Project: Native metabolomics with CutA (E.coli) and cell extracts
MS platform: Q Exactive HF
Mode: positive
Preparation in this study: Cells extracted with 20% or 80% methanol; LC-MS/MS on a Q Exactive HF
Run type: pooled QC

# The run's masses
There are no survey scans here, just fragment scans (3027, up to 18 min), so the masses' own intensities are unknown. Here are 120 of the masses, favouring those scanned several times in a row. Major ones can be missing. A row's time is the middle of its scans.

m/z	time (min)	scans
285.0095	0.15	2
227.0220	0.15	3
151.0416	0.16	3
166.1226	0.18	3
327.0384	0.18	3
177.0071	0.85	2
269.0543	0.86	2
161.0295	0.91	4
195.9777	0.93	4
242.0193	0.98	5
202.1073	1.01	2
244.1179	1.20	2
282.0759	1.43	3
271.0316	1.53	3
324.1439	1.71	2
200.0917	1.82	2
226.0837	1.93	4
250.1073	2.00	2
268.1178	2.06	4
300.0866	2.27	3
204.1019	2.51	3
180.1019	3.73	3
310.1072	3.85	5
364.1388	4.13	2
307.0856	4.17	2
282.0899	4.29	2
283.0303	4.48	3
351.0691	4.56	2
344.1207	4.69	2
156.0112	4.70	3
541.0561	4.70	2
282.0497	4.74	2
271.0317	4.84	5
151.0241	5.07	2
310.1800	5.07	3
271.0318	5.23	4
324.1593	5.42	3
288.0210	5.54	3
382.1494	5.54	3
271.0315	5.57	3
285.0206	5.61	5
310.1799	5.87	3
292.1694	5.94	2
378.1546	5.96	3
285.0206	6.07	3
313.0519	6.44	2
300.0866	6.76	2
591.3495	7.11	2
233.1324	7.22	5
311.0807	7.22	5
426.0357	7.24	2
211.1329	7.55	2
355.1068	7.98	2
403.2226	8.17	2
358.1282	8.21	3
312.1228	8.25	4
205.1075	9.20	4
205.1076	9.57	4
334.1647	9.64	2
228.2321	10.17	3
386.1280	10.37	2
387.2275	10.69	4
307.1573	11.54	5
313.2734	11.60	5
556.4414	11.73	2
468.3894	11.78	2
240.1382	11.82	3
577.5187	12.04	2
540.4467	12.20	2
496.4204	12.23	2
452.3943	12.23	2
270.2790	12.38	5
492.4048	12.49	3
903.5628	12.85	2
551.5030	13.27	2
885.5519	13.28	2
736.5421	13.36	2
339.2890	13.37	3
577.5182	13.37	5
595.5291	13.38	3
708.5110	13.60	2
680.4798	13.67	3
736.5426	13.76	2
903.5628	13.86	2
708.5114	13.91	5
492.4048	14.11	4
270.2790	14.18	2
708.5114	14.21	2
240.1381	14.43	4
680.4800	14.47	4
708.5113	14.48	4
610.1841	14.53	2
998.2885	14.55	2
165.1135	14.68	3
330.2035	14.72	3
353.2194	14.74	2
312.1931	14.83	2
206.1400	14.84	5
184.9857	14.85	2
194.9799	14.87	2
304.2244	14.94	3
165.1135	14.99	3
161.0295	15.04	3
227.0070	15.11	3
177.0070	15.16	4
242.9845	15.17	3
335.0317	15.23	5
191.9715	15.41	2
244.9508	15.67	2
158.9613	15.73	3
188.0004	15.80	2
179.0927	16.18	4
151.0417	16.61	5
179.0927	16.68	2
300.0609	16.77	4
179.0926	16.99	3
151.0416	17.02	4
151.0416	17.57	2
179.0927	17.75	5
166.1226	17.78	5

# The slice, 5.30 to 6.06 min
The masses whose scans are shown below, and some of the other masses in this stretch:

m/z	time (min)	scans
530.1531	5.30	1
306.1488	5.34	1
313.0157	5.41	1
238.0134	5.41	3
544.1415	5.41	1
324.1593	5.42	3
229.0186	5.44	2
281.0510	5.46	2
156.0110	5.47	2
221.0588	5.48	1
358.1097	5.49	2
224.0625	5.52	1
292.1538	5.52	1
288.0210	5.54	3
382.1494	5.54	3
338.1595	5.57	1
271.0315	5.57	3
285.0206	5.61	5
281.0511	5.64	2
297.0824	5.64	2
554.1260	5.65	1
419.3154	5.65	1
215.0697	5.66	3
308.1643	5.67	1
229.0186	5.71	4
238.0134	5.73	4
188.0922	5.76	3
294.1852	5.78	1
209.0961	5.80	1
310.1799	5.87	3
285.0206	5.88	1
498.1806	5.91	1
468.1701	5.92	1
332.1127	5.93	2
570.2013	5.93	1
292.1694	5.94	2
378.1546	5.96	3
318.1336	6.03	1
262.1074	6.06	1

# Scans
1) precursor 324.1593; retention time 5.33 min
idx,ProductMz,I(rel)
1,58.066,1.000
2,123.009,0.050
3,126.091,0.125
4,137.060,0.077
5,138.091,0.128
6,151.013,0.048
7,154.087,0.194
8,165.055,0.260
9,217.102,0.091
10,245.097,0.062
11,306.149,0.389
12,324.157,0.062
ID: Ion formula probably C20H22NO3+. Confidence 0.77.
Peak formulas, by exact mass: 58.066 C3H8N+; 126.091 C7H12NO+ loss of C13H10O2; 137.060 C8H9O2+ loss of C12H13NO; 138.091 C8H12NO+ loss of C12H10O2; 154.087 C8H12NO2+ loss of C12H10O; 165.055 C9H9O3+ loss of C11H13N; 217.102 C17H13+ loss of C3H9NO3; 245.097 C18H13O+; 306.149 C20H20NO2+ loss of H2O; 324.157 C20H22NO3+ (precursor)
Ranked candidates for C20H21NO3 [M+H]+: CN(C)CCC=C1c2ccccc2COc2ccc(C(=O)O)cc21 16%; N-Monodemethylolopatadine, CNCCC=C1c2ccccc2COc2ccc(CC(=O)O)cc21 5%; other 79%

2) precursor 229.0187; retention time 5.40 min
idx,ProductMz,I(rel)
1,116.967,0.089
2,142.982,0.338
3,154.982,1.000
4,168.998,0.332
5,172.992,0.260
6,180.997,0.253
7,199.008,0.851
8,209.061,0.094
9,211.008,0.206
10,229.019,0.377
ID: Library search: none. No confident formula. Mass differences fit H2O to 211.008, CH2O to 199.008, C2H4O2 to 168.998.

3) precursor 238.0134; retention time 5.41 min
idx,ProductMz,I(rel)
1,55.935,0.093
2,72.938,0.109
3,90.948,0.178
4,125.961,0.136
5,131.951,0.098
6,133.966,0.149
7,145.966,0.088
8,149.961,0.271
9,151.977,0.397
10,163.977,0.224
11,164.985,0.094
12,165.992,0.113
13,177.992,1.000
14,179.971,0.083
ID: Likely inorganic or metal-containing ion. Confidence 0.80.

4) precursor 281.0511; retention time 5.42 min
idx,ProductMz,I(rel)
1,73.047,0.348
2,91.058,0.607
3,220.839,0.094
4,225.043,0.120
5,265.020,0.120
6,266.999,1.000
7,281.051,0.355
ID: Likely siloxane background ion. Confidence 0.95.

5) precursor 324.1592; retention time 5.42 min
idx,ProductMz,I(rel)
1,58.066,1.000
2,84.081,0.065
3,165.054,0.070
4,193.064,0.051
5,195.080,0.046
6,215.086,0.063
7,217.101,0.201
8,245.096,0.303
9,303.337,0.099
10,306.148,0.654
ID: Likely formula C20H21NO3 ([M+H]+, ion C20H22NO3+). Confidence 0.83.
Peak formulas, by exact mass: 58.066 C3H8N+; 84.081 C5H10N+; 165.054 C9H9O3+ loss of C11H13N; 193.064 C14H9O+ loss of C6H13NO2; 195.080 C14H11O+ loss of C6H11NO2; 215.086 C17H11+; 217.101 C17H13+ loss of C3H9NO3; 245.096 C18H13O+; 306.148 C20H20NO2+ loss of H2O

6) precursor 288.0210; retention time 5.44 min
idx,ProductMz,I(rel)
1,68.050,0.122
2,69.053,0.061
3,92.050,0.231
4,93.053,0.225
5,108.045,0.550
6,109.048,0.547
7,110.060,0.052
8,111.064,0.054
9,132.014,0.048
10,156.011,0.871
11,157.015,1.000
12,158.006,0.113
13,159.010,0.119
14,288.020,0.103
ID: The ion is C10H11ClN3O3S+. Confidence 0.94.
Peak formulas, by exact mass: 68.050 C4H6N+; 92.050 C6H6N+ loss of C4H5ClN2O3S; 108.045 C6H6NO+ loss of C4H5ClN2O2S; 110.060 C6H8NO+ loss of C4H3ClN2O2S; 156.011 C6H6NO2S+ loss of C4H5ClN2O; 159.010 C4H5N3O2S+•; 288.020 C10H11ClN3O3S+ (precursor)

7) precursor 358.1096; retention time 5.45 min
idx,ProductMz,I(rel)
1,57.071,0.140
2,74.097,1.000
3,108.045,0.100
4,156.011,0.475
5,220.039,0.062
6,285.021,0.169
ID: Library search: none. No confident formula. Low-mass fragments fit 108.045 C6H6NO+, 74.097 C4H12N+.

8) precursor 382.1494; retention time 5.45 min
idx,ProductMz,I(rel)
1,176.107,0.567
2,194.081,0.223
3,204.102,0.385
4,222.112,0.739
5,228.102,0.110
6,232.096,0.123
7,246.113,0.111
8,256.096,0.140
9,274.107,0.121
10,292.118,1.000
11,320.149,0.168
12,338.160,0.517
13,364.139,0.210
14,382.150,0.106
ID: Likely formula C18H23NO8 ([M+H]+, ion C18H24NO8+). Confidence 0.85.
Peak formulas, by exact mass: 176.107 C11H14NO+; 194.081 C10H12NO3+ loss of C8H12O5; 204.102 C12H14NO2+ loss of C6H10O6; 222.112 C12H16NO3+ loss of C6H8O5; 228.102 C14H14NO2+ loss of C4H10O6; 246.113 C14H16NO3+ loss of C4H8O5; 256.096 C15H14NO3+; 274.107 C15H16NO4+ loss of C3H8O4; 292.118 C15H18NO5+ loss of C3H6O3; 320.149 C17H22NO5+ loss of CH2O3; 338.160 C17H24NO6+ loss of CO2; 364.139 C18H22NO7+ loss of H2O; 382.150 C18H24NO8+ (precursor)

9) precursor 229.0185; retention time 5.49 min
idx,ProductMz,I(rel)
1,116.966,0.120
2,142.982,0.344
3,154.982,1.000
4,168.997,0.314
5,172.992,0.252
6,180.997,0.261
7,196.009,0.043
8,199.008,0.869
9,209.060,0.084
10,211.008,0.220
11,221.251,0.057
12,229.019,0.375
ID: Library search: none. No confident formula. Mass differences fit H2O to 211.008, CH2O to 199.008, C2H4O2 to 168.997.

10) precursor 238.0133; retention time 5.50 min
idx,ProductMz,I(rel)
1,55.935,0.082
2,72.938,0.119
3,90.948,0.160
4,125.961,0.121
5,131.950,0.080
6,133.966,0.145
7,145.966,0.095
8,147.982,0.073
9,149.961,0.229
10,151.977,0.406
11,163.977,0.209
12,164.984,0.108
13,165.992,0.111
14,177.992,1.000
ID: Likely inorganic or metal-containing ion. Confidence 0.80.

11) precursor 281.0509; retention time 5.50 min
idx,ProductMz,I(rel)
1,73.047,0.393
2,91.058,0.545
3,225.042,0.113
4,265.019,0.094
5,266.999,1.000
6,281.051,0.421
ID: Likely siloxane background ion. Confidence 0.95.

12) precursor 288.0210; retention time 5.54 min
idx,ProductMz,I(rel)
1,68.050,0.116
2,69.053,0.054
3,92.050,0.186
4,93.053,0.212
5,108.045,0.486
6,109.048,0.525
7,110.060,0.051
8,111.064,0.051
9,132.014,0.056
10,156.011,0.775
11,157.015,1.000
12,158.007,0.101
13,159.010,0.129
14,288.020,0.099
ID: The ion is C10H11ClN3O3S+. Confidence 0.92.
Peak formulas, by exact mass: 68.050 C4H6N+; 92.050 C6H6N+ loss of C4H5ClN2O3S; 108.045 C6H6NO+ loss of C4H5ClN2O2S; 110.060 C6H8NO+ loss of C4H3ClN2O2S; 156.011 C6H6NO2S+ loss of C4H5ClN2O; 159.010 C4H5N3O2S+•; 288.020 C10H11ClN3O3S+ (precursor)

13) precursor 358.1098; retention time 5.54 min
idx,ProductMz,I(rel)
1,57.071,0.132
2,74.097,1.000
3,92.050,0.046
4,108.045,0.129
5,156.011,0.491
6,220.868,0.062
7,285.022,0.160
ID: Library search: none. Candidate ion formulas, none certain: C19H20NO4S+ 0.11. Low-mass fragments fit 108.045 C6H6NO+, 74.097 C4H12N+.

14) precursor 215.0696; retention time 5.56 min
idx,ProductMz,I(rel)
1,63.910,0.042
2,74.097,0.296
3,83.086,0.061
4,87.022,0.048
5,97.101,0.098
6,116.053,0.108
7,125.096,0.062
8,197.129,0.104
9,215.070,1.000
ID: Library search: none. No confident formula. Low-mass fragments fit 74.097 C4H12N+.

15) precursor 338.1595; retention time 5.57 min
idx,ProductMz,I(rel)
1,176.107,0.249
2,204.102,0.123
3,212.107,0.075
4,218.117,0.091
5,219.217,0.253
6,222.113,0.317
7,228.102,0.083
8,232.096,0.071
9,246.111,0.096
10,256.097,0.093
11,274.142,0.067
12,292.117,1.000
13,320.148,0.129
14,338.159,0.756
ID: Likely formula C17H23NO6 ([M+H]+, ion C17H24NO6+).

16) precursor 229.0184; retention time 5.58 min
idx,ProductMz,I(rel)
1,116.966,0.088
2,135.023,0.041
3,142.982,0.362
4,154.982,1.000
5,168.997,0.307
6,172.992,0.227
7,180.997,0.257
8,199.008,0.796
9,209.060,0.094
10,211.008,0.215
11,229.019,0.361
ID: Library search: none. No confident formula. Mass differences fit H2O to 211.008, CH2O to 199.008, C2H4O2 to 168.997.

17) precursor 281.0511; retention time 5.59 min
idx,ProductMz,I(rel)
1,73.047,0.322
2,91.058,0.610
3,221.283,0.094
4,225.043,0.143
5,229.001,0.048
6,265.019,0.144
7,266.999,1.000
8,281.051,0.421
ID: Likely siloxane background ion. Confidence 0.95.

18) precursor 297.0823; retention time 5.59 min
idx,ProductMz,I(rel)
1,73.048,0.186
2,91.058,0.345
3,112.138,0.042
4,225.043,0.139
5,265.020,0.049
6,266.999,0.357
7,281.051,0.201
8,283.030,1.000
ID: Reads as iron adduct ion (FeC10H25O4S+). Confidence 0.68.

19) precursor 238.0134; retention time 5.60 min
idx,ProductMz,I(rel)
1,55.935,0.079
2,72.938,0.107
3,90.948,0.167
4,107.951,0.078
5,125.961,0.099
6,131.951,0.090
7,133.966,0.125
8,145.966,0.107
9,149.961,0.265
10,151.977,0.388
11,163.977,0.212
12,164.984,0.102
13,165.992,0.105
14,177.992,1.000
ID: Likely inorganic or metal-containing ion. Confidence 0.80.

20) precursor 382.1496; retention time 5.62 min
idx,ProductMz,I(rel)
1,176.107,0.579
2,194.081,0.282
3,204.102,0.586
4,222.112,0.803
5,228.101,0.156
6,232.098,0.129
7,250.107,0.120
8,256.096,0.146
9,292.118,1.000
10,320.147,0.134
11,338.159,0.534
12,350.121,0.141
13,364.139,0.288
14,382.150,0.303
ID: Likely formula C18H23NO8 ([M+H]+, ion C18H24NO8+). Confidence 0.85.
Peak formulas, by exact mass: 176.107 C11H14NO+; 194.081 C10H12NO3+ loss of C8H12O5; 204.102 C12H14NO2+ loss of C6H10O6; 222.112 C12H16NO3+ loss of C6H8O5; 232.098 C13H14NO3+ loss of C5H10O5; 250.107 C13H16NO4+ loss of C5H8O4; 292.118 C15H18NO5+ loss of C3H6O3; 338.159 C17H24NO6+ loss of CO2; 364.139 C18H22NO7+ loss of H2O; 382.150 C18H24NO8+ (precursor)

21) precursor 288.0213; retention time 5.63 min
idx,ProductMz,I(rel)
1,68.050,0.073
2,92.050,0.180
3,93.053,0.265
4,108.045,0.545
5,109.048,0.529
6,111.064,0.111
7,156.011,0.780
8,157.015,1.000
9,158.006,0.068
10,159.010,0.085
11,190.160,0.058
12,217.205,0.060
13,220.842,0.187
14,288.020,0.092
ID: The ion is C10H11ClN3O3S+. Confidence 0.94.
Peak formulas, by exact mass: 68.050 C4H6N+; 92.050 C6H6N+ loss of C4H5ClN2O3S; 108.045 C6H6NO+ loss of C4H5ClN2O2S; 156.011 C6H6NO2S+ loss of C4H5ClN2O; 288.020 C10H11ClN3O3S+ (precursor)

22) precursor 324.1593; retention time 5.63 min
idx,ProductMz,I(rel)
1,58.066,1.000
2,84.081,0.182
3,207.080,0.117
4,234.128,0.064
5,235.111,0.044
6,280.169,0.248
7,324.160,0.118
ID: Likely formula C20H21NO3 ([M+H]+, ion C20H22NO3+). Confidence 0.76.
Peak formulas, by exact mass: 58.066 C3H8N+; 84.081 C5H10N+; 207.080 C15H11O+ loss of C5H11NO2; 234.128 C17H16N+ loss of C3H6O3; 235.111 C17H15O+ loss of C3H7NO2; 324.160 C20H22NO3+ (precursor)
Ranked candidates for C20H21NO3 [M+H]+: CN(C)CCC=C1c2ccccc2COc2ccc(C(=O)O)cc21 40%; other 60%

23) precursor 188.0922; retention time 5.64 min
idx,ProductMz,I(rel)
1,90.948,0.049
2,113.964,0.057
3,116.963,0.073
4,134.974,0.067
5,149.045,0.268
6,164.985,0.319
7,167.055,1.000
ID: Likely siloxane background ion. Confidence 0.95.

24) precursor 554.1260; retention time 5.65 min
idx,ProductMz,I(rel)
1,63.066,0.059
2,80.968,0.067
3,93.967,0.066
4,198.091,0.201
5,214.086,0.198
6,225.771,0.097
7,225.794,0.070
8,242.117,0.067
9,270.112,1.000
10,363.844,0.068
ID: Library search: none. No confident formula.

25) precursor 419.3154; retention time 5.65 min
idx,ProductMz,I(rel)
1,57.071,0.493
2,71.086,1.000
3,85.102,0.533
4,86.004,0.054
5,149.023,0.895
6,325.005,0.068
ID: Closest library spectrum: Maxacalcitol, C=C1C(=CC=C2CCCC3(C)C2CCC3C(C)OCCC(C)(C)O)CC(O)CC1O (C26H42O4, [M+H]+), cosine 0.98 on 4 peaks; too weak to name it. Candidate ion formulas, none certain: C26H43O4+ 0.83. If right, neutral C26H42O4, [M+H]+. If C26H43O4+: fragments: 149.023 C8H5O3+, 85.102 C6H13+, 71.086 C5H11+, 57.071 C4H9+.

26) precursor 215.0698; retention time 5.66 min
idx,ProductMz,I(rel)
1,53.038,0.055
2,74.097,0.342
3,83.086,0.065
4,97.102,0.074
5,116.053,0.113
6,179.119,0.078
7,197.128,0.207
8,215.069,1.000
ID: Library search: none. No confident formula. Low-mass fragments fit 74.097 C4H12N+.

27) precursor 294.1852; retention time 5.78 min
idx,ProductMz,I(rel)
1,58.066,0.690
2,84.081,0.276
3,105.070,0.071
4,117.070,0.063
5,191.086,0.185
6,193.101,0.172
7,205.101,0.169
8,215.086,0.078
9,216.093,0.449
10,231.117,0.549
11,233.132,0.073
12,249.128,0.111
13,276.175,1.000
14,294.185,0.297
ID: Tentatively E-10-Hydroxyamitriptyline, CN(C)CCC=C1c2ccccc2CC(O)c2ccccc21 or a related isomer (C20H23NO, [M+H]+). Confidence 0.51.
Peak formulas, by exact mass: 58.066 C3H8N+; 84.081 C5H10N+; 105.070 C8H9+ loss of C12H15NO; 117.070 C9H9+ loss of C11H15NO; 191.086 C15H11+ loss of C5H13NO; 193.101 C15H13+ loss of C5H11NO; 205.101 C16H13+ loss of C4H11NO; 216.093 C17H12+•; 231.117 C18H15+; 233.132 C18H17+ loss of C2H7NO; 249.128 C18H17O+ loss of C2H7N; 276.175 C20H22N+ loss of H2O; 294.185 C20H24NO+ (precursor)
Ranked candidates for C20H23NO [M+H]+: E-10-Hydroxyamitriptyline, CN(C)CCC=C1c2ccccc2CC(O)c2ccccc21 38%; CN(C)CCCC1(O)c2ccccc2C=Cc2ccccc21 7%; other 55%

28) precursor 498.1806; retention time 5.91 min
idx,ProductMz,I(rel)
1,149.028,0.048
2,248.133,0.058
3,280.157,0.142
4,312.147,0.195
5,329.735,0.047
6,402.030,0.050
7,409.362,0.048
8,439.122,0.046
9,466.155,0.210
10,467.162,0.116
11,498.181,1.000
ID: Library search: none. No confident formula. Mass differences fit CH4O to 466.155.

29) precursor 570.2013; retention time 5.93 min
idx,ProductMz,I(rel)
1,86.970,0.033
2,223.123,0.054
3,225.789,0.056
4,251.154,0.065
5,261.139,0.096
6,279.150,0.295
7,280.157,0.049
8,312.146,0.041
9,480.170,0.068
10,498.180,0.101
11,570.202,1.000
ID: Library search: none. No confident formula.

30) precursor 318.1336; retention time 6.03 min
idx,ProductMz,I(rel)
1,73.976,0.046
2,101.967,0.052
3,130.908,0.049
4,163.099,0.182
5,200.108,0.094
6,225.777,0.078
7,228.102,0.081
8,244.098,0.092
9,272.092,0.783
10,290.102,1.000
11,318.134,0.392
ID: Likely formula C17H19NO5 ([M+H]+, ion C17H20NO5+). Confidence 0.86.
Peak formulas, by exact mass: 163.099 C10H13NO+•; 200.108 C13H14NO+ loss of C4H6O4; 228.102 C14H14NO2+ loss of C3H6O3; 244.098 C14H14NO3+ loss of C3H6O2; 272.092 C15H14NO4+ loss of C2H6O; 290.102 C15H16NO5+ loss of C2H4; 318.134 C17H20NO5+ (precursor)

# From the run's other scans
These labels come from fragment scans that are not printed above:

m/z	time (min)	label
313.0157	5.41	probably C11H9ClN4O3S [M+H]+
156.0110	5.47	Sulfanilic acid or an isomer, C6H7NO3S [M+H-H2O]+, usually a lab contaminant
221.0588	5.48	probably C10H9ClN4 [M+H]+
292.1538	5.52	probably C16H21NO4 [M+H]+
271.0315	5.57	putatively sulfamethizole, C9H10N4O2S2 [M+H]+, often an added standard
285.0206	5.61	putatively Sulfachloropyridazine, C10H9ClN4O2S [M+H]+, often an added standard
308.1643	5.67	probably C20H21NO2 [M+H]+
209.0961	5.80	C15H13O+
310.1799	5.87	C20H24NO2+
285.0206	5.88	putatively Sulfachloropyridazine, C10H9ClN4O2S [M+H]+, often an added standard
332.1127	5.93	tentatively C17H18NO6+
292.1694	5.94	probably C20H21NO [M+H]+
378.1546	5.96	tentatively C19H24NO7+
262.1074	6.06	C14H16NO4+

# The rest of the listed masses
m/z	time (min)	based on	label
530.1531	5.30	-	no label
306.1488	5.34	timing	probably [M+H-H2O]+ of the molecule that gives 324.1593 (C20H21NO3)
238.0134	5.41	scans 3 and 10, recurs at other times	probably an inorganic or metal-containing ion (perhaps background, or a peak's tail)
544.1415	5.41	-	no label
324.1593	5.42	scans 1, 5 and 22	probably C20H21NO3 [M+H]+
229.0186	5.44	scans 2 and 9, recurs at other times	no label (perhaps background, or a peak's tail)
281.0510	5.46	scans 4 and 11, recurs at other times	probably a siloxane background ion (perhaps background, or a peak's tail)
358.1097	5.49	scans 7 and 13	no label
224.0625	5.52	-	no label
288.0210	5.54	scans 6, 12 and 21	C10H11ClN3O3S+
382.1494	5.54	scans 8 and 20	probably C18H23NO8 [M+H]+
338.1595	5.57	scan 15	probably C17H23NO6 [M+H]+
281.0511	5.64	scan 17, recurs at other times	probably a siloxane background ion (perhaps background, or a peak's tail)
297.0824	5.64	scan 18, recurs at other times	probably an iron adduct ion (perhaps background, or a peak's tail)
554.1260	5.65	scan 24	no label
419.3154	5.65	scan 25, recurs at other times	no label (perhaps background, or a peak's tail)
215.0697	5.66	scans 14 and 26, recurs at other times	no label (perhaps background, or a peak's tail)
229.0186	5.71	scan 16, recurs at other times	no label (perhaps background, or a peak's tail)
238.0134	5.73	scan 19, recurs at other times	probably an inorganic or metal-containing ion (perhaps background, or a peak's tail)
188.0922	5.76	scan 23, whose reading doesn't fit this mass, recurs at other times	no label (perhaps background, or a peak's tail)
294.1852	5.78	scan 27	tentatively E-10-Hydroxyamitriptyline or an isomer, C20H23NO [M+H]+
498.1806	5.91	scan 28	no label
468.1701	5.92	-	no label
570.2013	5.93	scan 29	no label
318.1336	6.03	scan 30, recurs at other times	probably C17H19NO5 [M+H]+ (perhaps background, or a peak's tail)

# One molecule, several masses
- At 5.42 min, 2 masses probably come from one molecule, C20H21NO3: 324.1593 [M+H]+ and 306.1488 [M+H-H2O]+.